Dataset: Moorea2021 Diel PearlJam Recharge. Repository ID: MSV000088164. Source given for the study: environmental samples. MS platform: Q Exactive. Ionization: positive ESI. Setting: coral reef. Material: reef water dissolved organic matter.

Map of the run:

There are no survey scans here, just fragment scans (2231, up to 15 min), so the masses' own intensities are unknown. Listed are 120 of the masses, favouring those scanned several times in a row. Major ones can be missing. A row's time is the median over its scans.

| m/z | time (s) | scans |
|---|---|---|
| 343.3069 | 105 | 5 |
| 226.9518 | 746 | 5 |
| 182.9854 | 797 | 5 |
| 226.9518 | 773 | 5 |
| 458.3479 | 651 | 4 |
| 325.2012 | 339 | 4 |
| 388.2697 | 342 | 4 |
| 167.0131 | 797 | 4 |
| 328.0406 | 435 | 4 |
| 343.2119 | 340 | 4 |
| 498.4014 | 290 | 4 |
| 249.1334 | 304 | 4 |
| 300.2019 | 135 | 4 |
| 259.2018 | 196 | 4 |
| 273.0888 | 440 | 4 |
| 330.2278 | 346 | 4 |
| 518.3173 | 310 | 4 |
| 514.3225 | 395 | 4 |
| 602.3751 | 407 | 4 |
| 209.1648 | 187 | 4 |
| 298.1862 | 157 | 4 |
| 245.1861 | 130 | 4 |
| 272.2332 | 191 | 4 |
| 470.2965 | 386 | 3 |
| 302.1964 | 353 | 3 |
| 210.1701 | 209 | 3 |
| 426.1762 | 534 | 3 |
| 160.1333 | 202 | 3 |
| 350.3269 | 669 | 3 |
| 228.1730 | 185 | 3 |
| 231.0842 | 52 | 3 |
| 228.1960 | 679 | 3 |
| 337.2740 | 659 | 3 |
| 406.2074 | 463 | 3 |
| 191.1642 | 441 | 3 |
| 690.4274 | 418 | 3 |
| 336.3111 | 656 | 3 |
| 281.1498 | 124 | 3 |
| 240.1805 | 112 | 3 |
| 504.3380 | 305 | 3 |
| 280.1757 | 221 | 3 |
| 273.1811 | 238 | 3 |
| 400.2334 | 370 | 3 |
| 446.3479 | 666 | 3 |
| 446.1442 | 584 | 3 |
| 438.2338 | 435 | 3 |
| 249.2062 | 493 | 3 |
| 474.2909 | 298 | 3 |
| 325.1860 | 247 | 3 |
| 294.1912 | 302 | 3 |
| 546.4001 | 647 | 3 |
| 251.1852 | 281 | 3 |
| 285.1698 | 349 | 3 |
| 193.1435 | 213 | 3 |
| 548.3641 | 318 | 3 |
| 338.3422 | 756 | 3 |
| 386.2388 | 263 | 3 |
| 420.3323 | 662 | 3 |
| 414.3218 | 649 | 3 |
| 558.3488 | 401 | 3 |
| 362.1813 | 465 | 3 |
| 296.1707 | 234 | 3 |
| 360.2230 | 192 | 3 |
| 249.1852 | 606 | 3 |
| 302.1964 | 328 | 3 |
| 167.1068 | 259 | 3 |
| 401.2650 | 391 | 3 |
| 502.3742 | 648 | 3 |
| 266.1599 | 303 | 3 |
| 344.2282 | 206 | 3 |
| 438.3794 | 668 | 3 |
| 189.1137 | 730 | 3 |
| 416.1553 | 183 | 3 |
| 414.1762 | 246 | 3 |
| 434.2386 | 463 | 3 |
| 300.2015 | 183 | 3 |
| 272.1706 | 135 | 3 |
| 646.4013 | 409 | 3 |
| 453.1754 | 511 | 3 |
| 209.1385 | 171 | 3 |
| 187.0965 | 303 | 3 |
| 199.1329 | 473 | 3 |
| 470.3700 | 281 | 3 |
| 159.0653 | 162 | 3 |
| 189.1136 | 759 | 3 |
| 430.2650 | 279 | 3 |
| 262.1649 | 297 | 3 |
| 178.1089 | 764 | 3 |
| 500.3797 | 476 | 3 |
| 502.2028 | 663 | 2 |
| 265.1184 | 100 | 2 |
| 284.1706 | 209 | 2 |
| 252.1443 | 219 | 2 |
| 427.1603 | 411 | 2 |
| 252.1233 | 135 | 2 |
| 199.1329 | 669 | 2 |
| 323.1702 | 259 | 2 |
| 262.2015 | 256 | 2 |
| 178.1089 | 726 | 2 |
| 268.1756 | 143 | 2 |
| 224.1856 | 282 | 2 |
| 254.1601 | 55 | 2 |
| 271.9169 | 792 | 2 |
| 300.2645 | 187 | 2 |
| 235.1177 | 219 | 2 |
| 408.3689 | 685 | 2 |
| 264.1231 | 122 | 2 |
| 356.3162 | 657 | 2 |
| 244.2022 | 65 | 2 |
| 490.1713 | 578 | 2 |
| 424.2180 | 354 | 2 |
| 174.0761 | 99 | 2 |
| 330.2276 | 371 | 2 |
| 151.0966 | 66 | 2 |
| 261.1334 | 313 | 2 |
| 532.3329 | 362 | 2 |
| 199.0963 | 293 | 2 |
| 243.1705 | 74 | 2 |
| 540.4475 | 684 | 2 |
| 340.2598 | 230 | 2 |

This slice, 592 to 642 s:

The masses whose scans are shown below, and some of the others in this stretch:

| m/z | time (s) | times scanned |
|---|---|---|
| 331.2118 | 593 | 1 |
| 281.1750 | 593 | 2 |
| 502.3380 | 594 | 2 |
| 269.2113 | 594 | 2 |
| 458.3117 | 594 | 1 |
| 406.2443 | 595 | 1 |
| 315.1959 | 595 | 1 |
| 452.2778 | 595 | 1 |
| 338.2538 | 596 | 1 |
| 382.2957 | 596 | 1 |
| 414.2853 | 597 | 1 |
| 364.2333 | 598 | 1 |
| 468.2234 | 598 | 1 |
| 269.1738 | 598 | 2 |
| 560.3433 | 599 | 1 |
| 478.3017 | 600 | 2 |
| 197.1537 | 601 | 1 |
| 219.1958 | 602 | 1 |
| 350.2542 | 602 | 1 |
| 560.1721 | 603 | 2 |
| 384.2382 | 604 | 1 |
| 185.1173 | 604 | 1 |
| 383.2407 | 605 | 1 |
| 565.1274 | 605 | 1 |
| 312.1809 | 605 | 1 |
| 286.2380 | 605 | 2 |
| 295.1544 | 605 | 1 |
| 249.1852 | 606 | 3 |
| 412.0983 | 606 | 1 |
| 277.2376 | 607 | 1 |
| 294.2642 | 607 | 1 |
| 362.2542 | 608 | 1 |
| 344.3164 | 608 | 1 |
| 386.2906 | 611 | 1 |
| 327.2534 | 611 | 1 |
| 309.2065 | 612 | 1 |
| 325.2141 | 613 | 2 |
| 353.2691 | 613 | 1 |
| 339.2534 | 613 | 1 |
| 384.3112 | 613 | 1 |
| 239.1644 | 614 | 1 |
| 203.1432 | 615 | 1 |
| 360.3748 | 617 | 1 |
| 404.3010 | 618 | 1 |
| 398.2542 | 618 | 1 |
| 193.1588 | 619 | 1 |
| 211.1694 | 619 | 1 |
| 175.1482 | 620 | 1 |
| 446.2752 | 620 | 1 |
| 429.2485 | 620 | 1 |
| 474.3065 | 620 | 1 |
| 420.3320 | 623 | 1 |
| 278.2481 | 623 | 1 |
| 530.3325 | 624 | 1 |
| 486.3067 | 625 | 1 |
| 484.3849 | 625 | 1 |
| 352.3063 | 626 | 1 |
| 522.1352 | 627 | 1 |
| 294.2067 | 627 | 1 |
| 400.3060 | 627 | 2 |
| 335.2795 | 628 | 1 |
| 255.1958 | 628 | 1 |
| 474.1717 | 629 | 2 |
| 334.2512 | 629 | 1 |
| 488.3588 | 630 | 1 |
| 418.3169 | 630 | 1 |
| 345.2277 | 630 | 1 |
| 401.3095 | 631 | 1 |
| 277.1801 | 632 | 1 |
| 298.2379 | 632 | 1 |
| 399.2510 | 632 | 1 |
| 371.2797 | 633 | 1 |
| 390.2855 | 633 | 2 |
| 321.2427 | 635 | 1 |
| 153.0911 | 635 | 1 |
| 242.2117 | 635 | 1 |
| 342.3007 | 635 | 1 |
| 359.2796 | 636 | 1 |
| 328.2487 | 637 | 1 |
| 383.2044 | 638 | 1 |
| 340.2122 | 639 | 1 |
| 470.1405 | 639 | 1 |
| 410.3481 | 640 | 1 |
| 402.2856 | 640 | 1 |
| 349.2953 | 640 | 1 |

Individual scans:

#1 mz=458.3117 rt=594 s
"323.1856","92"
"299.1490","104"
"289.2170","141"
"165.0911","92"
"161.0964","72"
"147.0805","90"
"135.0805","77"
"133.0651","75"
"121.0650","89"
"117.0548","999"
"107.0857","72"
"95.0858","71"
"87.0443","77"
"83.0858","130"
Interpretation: C24H44NO7+; most likely C24H40O7 as [M+NH4]+. No structure assigned.
Assigned peaks:
83.0858 C6H11+
87.0443 C4H7O2+
95.0858 C7H11+
107.0857 C8H11+
117.0548 C5H9O3+
121.0650 C8H9O+
133.0651 C9H9O+
135.0805 C9H11O+
147.0805 C10H11O+
161.0964 C11H13O+
165.0911 C10H13O2+
299.1490 C15H23O6+

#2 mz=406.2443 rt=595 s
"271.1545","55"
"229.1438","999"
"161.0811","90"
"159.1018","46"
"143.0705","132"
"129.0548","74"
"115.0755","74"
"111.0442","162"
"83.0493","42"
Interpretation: C19H36NO8+; most likely C19H32O8 as [M+NH4]+. No structure assigned.
Assigned peaks:
83.0493 C5H7O+
111.0442 C6H7O2+
115.0755 C6H11O2+
129.0548 C6H9O3+
143.0705 C7H11O3+
159.1018 C8H15O3+
161.0811 C7H13O4+
229.1438 C12H21O4+
271.1545 C14H23O5+
Possible structures for C19H32O8 [M+NH4]+ (probability):
COC(=O)CCCCC(=O)OCC(C)(C)COC(=O)CCCCC(=O)OC (in silico): 0.12
other: 0.88

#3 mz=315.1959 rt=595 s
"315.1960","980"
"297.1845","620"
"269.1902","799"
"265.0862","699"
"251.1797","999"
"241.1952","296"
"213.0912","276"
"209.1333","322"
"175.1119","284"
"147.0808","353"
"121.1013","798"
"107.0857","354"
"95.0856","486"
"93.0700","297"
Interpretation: Composition C20H27O3+; not identified further. This scan alone may not settle the call.
Assigned peaks:
93.0700 C7H9+
95.0856 C7H11+
107.0857 C8H11+
121.1013 C9H13+
147.0808 C10H11O+
175.1119 C12H15O+
209.1333 C16H17+
213.0912 C14H13O2+
241.1952 C18H25+ (loss of C2H2O3)
251.1797 C19H23+ (loss of CH2O2 + H2O)
269.1902 C19H25O+ (loss of CH2O2)
297.1845 C20H25O2+ (loss of H2O)
315.1960 C20H27O3+ precursor

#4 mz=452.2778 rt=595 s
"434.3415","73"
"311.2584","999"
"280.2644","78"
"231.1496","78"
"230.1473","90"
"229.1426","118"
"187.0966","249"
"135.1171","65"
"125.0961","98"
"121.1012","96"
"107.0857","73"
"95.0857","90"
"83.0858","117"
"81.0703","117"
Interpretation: Level 3: LPE 16:1 | C21H42NO7P | [M+H]+. Double-bond position and branching are not determined.
Assigned peaks:
81.0703 C6H9+
83.0858 C6H11+
95.0857 C7H11+
107.0857 C8H11+
121.1012 C9H13+
125.0961 C8H13O+
135.1171 C10H15+
187.0966 C9H15O4+
280.2644 C18H34NO+
311.2584 C19H35O3+

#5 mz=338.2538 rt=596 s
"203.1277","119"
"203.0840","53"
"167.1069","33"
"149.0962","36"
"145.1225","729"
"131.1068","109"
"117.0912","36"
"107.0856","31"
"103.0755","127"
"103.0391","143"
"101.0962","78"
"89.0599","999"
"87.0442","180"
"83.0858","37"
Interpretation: C16H36NO6+; most likely C16H32O6 as [M+NH4]+. No structure assigned.
Assigned peaks:
87.0442 C4H7O2+
89.0599 C4H9O2+
101.0962 C6H13O+
103.0391 C4H7O3+
103.0755 C5H11O2+
131.1068 C7H15O2+
145.1225 C8H17O2+
Possible structures for C16H32O6 [M+NH4]+ (probability):
2-(2-butoxyethoxy)ethyl 2-(2-butoxyethoxy)acetate, CCCCOCCOCCOC(=O)COCCOCCCC: 0.46
other: 0.54

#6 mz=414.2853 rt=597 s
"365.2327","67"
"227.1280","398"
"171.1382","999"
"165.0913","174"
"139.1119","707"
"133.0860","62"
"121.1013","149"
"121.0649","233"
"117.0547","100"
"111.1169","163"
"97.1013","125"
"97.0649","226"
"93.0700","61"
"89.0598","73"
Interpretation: Composition C22H40NO6+; not identified further.
Assigned peaks:
93.0700 C7H9+
97.0649 C6H9O+
97.1013 C7H13+
111.1169 C8H15+
117.0547 C5H9O3+
121.0649 C8H9O+
121.1013 C9H13+
139.1119 C9H15O+
165.0913 C10H13O2+
171.1382 C10H19O2+
227.1280 C12H19O4+
365.2327 C21H33O5+

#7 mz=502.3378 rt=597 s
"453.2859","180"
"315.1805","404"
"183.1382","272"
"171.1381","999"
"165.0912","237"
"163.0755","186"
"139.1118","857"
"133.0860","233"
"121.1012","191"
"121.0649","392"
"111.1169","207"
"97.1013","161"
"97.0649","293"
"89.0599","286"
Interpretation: C26H48NO8+; most likely C26H44O8 as [M+NH4]+. No structure assigned.
Assigned peaks:
89.0599 C4H9O2+
97.0649 C6H9O+
97.1013 C7H13+
111.1169 C8H15+
121.0649 C8H9O+
121.1012 C9H13+
133.0860 C6H13O3+
139.1118 C9H15O+
163.0755 C10H11O2+
165.0912 C10H13O2+
171.1381 C10H19O2+
183.1382 C11H19O2+
315.1805 C16H27O6+
453.2859 C25H41O7+

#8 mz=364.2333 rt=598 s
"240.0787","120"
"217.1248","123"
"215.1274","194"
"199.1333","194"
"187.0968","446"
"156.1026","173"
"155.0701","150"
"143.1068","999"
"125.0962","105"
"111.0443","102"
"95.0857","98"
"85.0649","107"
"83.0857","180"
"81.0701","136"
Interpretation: C17H34NO7+; most likely C17H30O7 as [M+NH4]+. No structure assigned.
Assigned peaks:
81.0701 C6H9+
83.0857 C6H11+
85.0649 C5H9O+
95.0857 C7H11+
111.0443 C6H7O2+
125.0962 C8H13O+
143.1068 C8H15O2+
155.0701 C8H11O3+
156.1026 C8H14NO2+
187.0968 C9H15O4+
199.1333 C11H19O3+
215.1274 C11H19O4+

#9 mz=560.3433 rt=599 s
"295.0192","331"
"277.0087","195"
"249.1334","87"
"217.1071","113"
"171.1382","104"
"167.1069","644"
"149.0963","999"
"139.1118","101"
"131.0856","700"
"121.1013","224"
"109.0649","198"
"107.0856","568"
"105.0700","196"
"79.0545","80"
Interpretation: Tentative composition C28H50NO10+.
Assigned peaks:
79.0545 C6H7+
105.0700 C8H9+
107.0856 C8H11+
109.0649 C7H9O+
121.1013 C9H13+
131.0856 C10H11+
139.1118 C9H15O+
149.0963 C10H13O+
167.1069 C10H15O2+
171.1382 C10H19O2+
217.1071 C10H17O5+
249.1334 C11H21O6+

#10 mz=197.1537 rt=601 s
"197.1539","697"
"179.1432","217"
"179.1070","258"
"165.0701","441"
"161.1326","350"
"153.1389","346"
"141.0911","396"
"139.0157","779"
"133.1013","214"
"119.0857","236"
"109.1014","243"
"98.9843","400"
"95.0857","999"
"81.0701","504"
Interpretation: Composition C12H21O2+; not identified further.
Assigned peaks:
81.0701 C6H9+
95.0857 C7H11+
109.1014 C8H13+ (loss of C4H8O2)
119.0857 C9H11+
133.1013 C10H13+
141.0911 C8H13O2+ (loss of C4H8)
161.1326 C12H17+ (loss of 2 H2O)
179.1432 C12H19O+ (loss of H2O)
197.1539 C12H21O2+ precursor

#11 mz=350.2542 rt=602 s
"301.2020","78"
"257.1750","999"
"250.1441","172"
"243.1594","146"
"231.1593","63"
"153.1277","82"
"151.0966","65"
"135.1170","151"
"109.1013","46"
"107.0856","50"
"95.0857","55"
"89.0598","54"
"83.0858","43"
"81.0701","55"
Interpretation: C17H36NO6+; most likely C17H32O6 as [M+NH4]+. No structure assigned.
Assigned peaks:
81.0701 C6H9+
83.0858 C6H11+
89.0598 C4H9O2+
95.0857 C7H11+
107.0856 C8H11+
109.1013 C8H13+
135.1170 C10H15+
151.0966 C6H15O4+
153.1277 C10H17O+
231.1593 C12H23O4+
257.1750 C14H25O4+
301.2020 C16H29O5+

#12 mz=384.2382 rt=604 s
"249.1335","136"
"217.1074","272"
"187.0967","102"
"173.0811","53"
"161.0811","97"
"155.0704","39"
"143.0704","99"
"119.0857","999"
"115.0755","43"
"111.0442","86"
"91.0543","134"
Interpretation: Composition C20H34NO6+; not identified further. Class: Benzene and substituted derivatives.
Assigned peaks:
91.0543 C7H7+
111.0442 C6H7O2+
115.0755 C6H11O2+
119.0857 C9H11+
143.0704 C7H11O3+
161.0811 C7H13O4+
173.0811 C8H13O4+
187.0967 C9H15O4+
217.1074 C10H17O5+
249.1335 C11H21O6+

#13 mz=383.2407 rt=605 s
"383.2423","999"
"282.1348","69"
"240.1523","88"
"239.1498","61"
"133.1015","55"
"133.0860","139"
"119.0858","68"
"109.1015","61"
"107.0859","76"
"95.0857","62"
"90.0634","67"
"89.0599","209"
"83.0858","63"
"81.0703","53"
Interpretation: Tentative composition C19H36NaO6+. This ion alone may not settle the call.
Assigned peaks:
81.0703 C6H9+
83.0858 C6H11+
89.0599 C4H9O2+
95.0857 C7H11+
107.0859 C8H11+
109.1015 C8H13+
119.0858 C9H11+
133.0860 C6H13O3+
133.1015 C10H13+
239.1498 C10H23O6+
383.2423 C19H36NaO6+ precursor

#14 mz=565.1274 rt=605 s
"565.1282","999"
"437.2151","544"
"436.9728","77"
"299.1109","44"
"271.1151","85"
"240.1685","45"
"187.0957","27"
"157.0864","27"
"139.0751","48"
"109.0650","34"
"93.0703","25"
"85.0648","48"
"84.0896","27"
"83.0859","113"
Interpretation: By mass alone: 109.0650 C7H9O+, 85.0648 C5H9O+, 83.0859 C6H11+. No formula scored well. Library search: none.

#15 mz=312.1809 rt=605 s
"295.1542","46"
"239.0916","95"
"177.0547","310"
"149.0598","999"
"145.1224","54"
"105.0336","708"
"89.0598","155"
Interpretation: Composition C16H26NO5+; not identified further. Class: Benzene and substituted derivatives.
Assigned peaks:
89.0598 C4H9O2+
105.0336 C7H5O+
145.1224 C8H17O2+
149.0598 C9H9O2+
239.0916 C12H15O5+ (loss of C4H11N)
295.1542 C16H23O5+ (loss of NH3)

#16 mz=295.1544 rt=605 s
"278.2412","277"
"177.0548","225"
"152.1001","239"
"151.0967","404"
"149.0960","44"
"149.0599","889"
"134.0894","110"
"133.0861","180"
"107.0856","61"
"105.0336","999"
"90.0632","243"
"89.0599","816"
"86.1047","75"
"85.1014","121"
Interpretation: [M+H]+ of C16H22O5; a weak lead is 2-(2-butoxyethoxy)ethyl 2-oxo-2-phenylacetate, CCCCOCCOCCOC(=O)C(=O)c1ccccc1 or something close to it. Class: Benzene and substituted derivatives.
Assigned peaks:
85.1014 C6H13+
89.0599 C4H9O2+
105.0336 C7H5O+
107.0856 C8H11+
133.0861 C6H13O3+
149.0599 C9H9O2+
149.0960 C10H13O+
151.0967 C6H15O4+
177.0548 C10H9O3+
Possible structures for C16H22O5 [M+H]+ (probability):
2-(2-butoxyethoxy)ethyl 2-oxo-2-phenylacetate, CCCCOCCOCCOC(=O)C(=O)c1ccccc1: 0.35
other: 0.65

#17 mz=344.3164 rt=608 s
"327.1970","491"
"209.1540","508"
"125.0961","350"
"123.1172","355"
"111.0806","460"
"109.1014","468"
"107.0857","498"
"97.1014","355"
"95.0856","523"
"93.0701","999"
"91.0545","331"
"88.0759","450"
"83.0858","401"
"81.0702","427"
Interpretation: Composition C20H42NO3+; not identified further.
Assigned peaks:
81.0702 C6H9+
83.0858 C6H11+
91.0545 C7H7+
93.0701 C7H9+
95.0856 C7H11+
97.1014 C7H13+
107.0857 C8H11+
109.1014 C8H13+
111.0806 C7H11O+
123.1172 C9H15+
125.0961 C8H13O+

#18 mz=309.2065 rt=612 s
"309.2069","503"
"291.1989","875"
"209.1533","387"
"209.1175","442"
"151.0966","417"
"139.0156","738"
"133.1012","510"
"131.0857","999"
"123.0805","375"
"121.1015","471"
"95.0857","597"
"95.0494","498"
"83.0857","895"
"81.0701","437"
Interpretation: Composition C18H29O4+; not identified further.
Assigned peaks:
81.0701 C6H9+
83.0857 C6H11+
95.0494 C6H7O+
95.0857 C7H11+
121.1015 C9H13+
123.0805 C8H11O+
131.0857 C10H11+
133.1012 C10H13+
151.0966 C6H15O4+
209.1175 C12H17O3+
209.1533 C13H21O2+
309.2069 C18H29O4+ precursor

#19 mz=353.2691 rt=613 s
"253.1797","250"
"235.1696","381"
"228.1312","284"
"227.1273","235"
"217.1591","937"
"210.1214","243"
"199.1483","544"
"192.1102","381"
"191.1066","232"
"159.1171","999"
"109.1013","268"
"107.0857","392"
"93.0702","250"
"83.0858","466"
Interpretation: C21H37O4+; most likely C21H36O4 as [M+H]+. No structure assigned.
Assigned peaks:
83.0858 C6H11+
93.0702 C7H9+
107.0857 C8H11+
109.1013 C8H13+
159.1171 C12H15+
191.1066 C12H15O2+
227.1273 C12H19O4+
235.1696 C15H23O2+
253.1797 C15H25O3+

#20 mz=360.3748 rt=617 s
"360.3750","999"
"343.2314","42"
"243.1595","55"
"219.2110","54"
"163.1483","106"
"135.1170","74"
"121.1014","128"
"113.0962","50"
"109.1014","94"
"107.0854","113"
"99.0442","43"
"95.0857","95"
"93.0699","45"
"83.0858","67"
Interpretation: By mass alone: 135.1170 C10H15+, 121.1014 C9H13+, 113.0962 C7H13O+, 109.1014 C8H13+, 107.0854 C8H11+, 99.0442 C5H7O2+, 95.0857 C7H11+, 93.0699 C7H9+, 83.0858 C6H11+. No formula scored well. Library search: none.

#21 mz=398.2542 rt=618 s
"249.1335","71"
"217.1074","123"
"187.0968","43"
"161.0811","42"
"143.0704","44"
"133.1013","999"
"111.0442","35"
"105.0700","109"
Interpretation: Composition C21H36NO6+; not identified further.
Assigned peaks:
105.0700 C8H9+
133.1013 C10H13+
143.0704 C7H11O3+
161.0811 C7H13O4+
187.0968 C9H15O4+
217.1074 C10H17O5+
249.1335 C11H21O6+

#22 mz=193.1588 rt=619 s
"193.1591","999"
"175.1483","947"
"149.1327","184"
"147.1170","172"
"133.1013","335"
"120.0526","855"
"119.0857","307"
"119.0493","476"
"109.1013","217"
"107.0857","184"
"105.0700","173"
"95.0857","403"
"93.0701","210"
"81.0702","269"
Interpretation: Composition C13H21O+; not identified further. May be an in-source fragment.
Assigned peaks:
81.0702 C6H9+
93.0701 C7H9+
95.0857 C7H11+ (loss of C6H10O)
105.0700 C8H9+ (loss of C5H12O)
107.0857 C8H11+ (loss of C5H10O)
109.1013 C8H13+ (loss of C5H8O)
119.0857 C9H11+ (loss of C4H10O)
133.1013 C10H13+ (loss of C3H8O)
147.1170 C11H15+ (loss of C2H6O)
149.1327 C11H17+ (loss of C2H4O)
175.1483 C13H19+ (loss of H2O)
193.1591 C13H21O+ precursor

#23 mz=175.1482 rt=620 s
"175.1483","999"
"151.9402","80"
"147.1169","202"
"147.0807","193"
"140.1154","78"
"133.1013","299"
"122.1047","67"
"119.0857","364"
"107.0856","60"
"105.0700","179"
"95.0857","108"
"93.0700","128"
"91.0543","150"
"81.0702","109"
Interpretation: Composition C13H19+; not identified further.
Assigned peaks:
81.0702 C6H9+ (loss of C7H10)
91.0543 C7H7+ (loss of C6H12)
93.0700 C7H9+ (loss of C6H10)
95.0857 C7H11+ (loss of C6H8)
105.0700 C8H9+ (loss of C5H10)
107.0856 C8H11+ (loss of C5H8)
119.0857 C9H11+ (loss of C4H8)
133.1013 C10H13+ (loss of C3H6)
147.1169 C11H15+ (loss of C2H4)
175.1483 C13H19+ precursor

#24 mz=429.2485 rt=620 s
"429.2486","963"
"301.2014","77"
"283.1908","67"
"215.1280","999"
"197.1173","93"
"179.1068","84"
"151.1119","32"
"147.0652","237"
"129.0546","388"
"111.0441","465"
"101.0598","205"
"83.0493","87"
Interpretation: Composition C22H37O8+; not identified further.
Assigned peaks:
83.0493 C5H7O+
101.0598 C5H9O2+
111.0441 C6H7O2+
129.0546 C6H9O3+
147.0652 C6H11O4+
179.1068 C11H15O2+
197.1173 C11H17O3+
215.1280 C11H19O4+
283.1908 C16H27O4+
301.2014 C16H29O5+
429.2486 C22H37O8+ precursor

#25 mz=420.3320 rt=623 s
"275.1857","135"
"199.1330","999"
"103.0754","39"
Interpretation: Tentative composition C22H46NO6+. This ion alone may not settle the call.
Assigned peaks:
199.1330 C11H19O3+
275.1857 C14H27O5+

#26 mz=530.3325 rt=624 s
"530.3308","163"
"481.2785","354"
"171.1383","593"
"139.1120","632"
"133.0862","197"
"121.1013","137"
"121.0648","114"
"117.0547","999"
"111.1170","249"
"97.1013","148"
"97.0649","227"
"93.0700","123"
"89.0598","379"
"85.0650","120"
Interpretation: C27H48NO9+; most likely C27H44O9 as [M+NH4]+. No structure assigned.
Assigned peaks:
85.0650 C5H9O+
89.0598 C4H9O2+
93.0700 C7H9+
97.0649 C6H9O+
97.1013 C7H13+
111.1170 C8H15+
117.0547 C5H9O3+
121.0648 C8H9O+
121.1013 C9H13+
133.0862 C6H13O3+
139.1120 C9H15O+
171.1383 C10H19O2+
530.3308 C27H48NO9+ precursor

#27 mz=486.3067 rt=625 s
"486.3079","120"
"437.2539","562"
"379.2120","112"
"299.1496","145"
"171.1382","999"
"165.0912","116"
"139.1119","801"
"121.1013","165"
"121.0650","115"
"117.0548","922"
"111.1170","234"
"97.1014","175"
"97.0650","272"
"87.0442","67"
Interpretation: C25H44NO8+; most likely C25H40O8 as [M+NH4]+. No structure assigned.
Assigned peaks:
87.0442 C4H7O2+
97.0650 C6H9O+
97.1014 C7H13+
111.1170 C8H15+
117.0548 C5H9O3+
121.0650 C8H9O+
121.1013 C9H13+
139.1119 C9H15O+
165.0912 C10H13O2+
171.1382 C10H19O2+
299.1496 C15H23O6+
437.2539 C24H37O7+
486.3079 C25H44NO8+ precursor

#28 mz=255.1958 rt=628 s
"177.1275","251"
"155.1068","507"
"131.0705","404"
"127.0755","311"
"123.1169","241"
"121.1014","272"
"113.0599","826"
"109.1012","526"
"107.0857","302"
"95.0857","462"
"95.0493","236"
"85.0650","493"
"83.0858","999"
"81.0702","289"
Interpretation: Composition C15H27O3+; not identified further.
Assigned peaks:
81.0702 C6H9+
83.0858 C6H11+
85.0650 C5H9O+
95.0493 C6H7O+
95.0857 C7H11+
107.0857 C8H11+
109.1012 C8H13+
113.0599 C6H9O2+
121.1014 C9H13+
123.1169 C9H15+
127.0755 C7H11O2+
131.0705 C6H11O3+
155.1068 C9H15O2+
177.1275 C12H17O+

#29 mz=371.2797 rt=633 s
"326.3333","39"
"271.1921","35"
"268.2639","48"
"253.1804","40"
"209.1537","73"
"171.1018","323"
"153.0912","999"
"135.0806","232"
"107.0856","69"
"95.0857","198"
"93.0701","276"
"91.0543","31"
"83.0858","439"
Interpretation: Tentative composition C21H39O5+.
Assigned peaks:
83.0858 C6H11+
93.0701 C7H9+
95.0857 C7H11+
107.0856 C8H11+
135.0806 C9H11O+
153.0912 C9H13O2+
171.1018 C9H15O3+
209.1537 C13H21O2+
253.1804 C15H25O3+

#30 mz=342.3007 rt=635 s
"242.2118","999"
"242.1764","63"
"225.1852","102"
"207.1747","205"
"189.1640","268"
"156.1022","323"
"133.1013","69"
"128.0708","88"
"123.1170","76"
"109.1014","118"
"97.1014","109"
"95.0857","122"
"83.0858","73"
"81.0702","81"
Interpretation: Tentative composition C20H40NO3+.
Assigned peaks:
81.0702 C6H9+
83.0858 C6H11+
95.0857 C7H11+
97.1014 C7H13+
109.1014 C8H13+
123.1170 C9H15+
133.1013 C10H13+
156.1022 C8H14NO2+
225.1852 C14H25O2+
242.2118 C14H28NO2+

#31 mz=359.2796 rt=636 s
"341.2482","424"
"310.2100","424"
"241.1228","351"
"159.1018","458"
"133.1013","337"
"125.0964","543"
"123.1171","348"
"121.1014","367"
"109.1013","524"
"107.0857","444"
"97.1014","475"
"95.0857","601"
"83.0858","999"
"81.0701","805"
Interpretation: C20H39O5+; most likely C20H38O5 as [M+H]+. No structure assigned.
Assigned peaks:
81.0701 C6H9+
83.0858 C6H11+
95.0857 C7H11+
97.1014 C7H13+
107.0857 C8H11+
109.1013 C8H13+
121.1014 C9H13+
123.1171 C9H15+
125.0964 C8H13O+
133.1013 C10H13+
159.1018 C8H15O3+

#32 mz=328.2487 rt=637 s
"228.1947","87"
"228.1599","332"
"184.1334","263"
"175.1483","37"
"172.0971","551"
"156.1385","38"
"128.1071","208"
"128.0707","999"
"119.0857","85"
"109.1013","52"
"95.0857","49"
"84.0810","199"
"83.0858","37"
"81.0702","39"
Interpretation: Composition C18H34NO4+; not identified further.
Assigned peaks:
84.0810 C5H10N+
95.0857 C7H11+
109.1013 C8H13+
119.0857 C9H11+
128.0707 C6H10NO2+
128.1071 C7H14NO+
172.0971 C8H14NO3+
184.1334 C10H18NO2+
228.1599 C12H22NO3+

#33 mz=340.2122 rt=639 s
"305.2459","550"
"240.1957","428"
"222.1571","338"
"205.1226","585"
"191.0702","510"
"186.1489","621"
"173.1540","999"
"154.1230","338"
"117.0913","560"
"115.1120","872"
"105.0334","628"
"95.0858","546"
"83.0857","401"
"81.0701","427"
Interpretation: Tentative composition C18H30NO5+.
Assigned peaks:
81.0701 C6H9+
83.0857 C6H11+
95.0858 C7H11+
105.0334 C7H5O+
115.1120 C7H15O+
117.0913 C6H13O2+
154.1230 C9H16NO+
173.1540 C10H21O2+
186.1489 C10H20NO2+
205.1226 C13H17O2+
240.1957 C14H26NO2+

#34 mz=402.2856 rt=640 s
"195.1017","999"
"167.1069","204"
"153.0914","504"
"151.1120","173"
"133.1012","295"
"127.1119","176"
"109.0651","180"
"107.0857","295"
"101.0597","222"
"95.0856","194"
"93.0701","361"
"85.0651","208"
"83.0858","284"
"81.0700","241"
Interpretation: C21H40NO6+; most likely C21H36O6 as [M+NH4]+. No structure assigned.
Assigned peaks:
81.0700 C6H9+
83.0858 C6H11+
85.0651 C5H9O+
93.0701 C7H9+
95.0856 C7H11+
101.0597 C5H9O2+
107.0857 C8H11+
109.0651 C7H9O+
127.1119 C8H15O+
133.1012 C10H13+
151.1120 C10H15O+
153.0914 C9H13O2+
167.1069 C10H15O2+
195.1017 C11H15O3+

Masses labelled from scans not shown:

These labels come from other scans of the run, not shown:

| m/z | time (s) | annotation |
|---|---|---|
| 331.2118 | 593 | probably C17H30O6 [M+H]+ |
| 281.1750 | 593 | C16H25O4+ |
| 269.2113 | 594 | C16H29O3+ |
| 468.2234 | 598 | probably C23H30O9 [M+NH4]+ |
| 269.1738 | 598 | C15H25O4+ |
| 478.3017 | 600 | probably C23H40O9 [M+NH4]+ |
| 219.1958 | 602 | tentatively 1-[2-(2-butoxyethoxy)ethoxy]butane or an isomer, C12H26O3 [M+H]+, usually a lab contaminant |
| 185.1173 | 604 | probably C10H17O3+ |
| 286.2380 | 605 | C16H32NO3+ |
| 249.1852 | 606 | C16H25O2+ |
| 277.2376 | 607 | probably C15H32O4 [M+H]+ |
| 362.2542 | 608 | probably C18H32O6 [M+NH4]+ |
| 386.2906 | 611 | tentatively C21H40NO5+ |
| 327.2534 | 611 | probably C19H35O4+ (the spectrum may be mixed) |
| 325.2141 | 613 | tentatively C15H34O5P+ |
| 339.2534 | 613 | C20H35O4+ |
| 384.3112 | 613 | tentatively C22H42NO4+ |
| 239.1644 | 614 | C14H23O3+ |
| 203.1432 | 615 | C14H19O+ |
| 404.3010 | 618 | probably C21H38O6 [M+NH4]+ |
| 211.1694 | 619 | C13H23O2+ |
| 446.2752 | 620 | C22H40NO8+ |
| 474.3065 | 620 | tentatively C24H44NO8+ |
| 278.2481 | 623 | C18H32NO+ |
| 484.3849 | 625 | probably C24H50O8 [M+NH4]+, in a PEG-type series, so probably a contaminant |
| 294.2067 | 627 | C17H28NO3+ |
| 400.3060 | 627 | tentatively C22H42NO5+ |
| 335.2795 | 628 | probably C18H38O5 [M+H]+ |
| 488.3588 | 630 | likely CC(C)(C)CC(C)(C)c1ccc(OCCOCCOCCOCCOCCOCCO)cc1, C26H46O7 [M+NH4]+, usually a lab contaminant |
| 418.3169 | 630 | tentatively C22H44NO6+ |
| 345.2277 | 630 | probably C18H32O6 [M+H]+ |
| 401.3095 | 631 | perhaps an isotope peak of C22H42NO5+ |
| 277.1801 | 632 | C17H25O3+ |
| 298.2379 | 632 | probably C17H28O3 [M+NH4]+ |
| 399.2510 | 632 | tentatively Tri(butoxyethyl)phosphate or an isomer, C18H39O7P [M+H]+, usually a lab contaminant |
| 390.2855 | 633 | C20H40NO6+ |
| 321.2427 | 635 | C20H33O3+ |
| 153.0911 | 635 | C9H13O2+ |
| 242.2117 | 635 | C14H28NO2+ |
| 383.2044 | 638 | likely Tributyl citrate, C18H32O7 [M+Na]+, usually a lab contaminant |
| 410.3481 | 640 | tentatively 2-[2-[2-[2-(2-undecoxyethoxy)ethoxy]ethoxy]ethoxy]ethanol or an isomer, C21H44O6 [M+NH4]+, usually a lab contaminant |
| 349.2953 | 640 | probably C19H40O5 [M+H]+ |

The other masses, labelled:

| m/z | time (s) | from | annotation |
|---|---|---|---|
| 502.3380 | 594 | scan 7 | probably C26H44O8 [M+NH4]+ |
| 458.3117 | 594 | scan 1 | probably C24H40O7 [M+NH4]+ |
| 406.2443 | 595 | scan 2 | probably C19H32O8 [M+NH4]+ |
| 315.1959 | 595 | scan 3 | probably C20H27O3+ |
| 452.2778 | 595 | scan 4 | LPE 16:1, C21H42NO7P [M+H]+ |
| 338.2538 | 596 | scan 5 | probably C16H32O6 [M+NH4]+ |
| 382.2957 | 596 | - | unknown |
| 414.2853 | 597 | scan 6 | C22H40NO6+ |
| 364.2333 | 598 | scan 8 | probably C17H30O7 [M+NH4]+ |
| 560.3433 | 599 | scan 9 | tentatively C28H50NO10+, in a PEG-type series, so probably a contaminant |
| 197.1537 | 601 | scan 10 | C12H21O2+ |
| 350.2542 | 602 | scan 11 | probably C17H32O6 [M+NH4]+ |
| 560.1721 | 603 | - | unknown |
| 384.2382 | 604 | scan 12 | C20H34NO6+, in a PEG-type series, so probably a contaminant |
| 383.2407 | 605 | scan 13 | tentatively C19H36NaO6+ |
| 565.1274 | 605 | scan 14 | unknown |
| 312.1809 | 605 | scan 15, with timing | probably [M+NH4]+ of the molecule that gives 295.1544 (C16H22O5) |
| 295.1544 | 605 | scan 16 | tentatively 2-(2-butoxyethoxy)ethyl 2-oxo-2-phenylacetate or an isomer, C16H22O5 [M+H]+ |
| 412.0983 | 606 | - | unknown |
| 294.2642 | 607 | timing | probably [M+NH4]+ of the molecule that gives 277.2376 (C15H32O4) |
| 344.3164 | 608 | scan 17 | C20H42NO3+ |
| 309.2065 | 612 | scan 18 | C18H29O4+ |
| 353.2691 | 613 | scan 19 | probably C21H36O4 [M+H]+ |
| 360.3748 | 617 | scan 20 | unknown |
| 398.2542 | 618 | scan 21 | C21H36NO6+ |
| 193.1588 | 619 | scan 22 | C13H21O+ |
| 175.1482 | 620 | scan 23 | C13H19+ |
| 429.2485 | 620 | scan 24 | C22H37O8+ |
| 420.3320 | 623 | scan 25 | tentatively C22H46NO6+ |
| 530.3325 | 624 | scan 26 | probably C27H44O9 [M+NH4]+ |
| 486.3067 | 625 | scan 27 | probably C25H40O8 [M+NH4]+ |
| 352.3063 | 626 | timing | probably [M+NH4]+ of the molecule that gives 335.2795 (C18H38O5) |
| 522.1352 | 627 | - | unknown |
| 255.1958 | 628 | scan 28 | C15H27O3+ |
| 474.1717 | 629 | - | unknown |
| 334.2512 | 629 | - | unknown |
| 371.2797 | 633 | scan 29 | tentatively C21H39O5+ |
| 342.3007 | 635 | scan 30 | tentatively C20H40NO3+ |
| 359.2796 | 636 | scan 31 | probably C20H38O5 [M+H]+ |
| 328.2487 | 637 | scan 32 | C18H34NO4+ |
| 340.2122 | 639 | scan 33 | tentatively C18H30NO5+ |
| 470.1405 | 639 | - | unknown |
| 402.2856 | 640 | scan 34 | probably C21H36O6 [M+NH4]+ |

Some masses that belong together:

- At 605 s, 2 masses probably come from one molecule, tentatively 2-(2-butoxyethoxy)ethyl 2-oxo-2-phenylacetate or an isomer (C16H22O5): 295.1544 [M+H]+ and 312.1809 [M+NH4]+.
- At 607 s, 2 masses probably come from one molecule, C15H32O4: 277.2376 [M+H]+ and 294.2642 [M+NH4]+.
- At 628 s, 2 masses probably come from one molecule, C18H38O5: 335.2795 [M+H]+ and 352.3063 [M+NH4]+.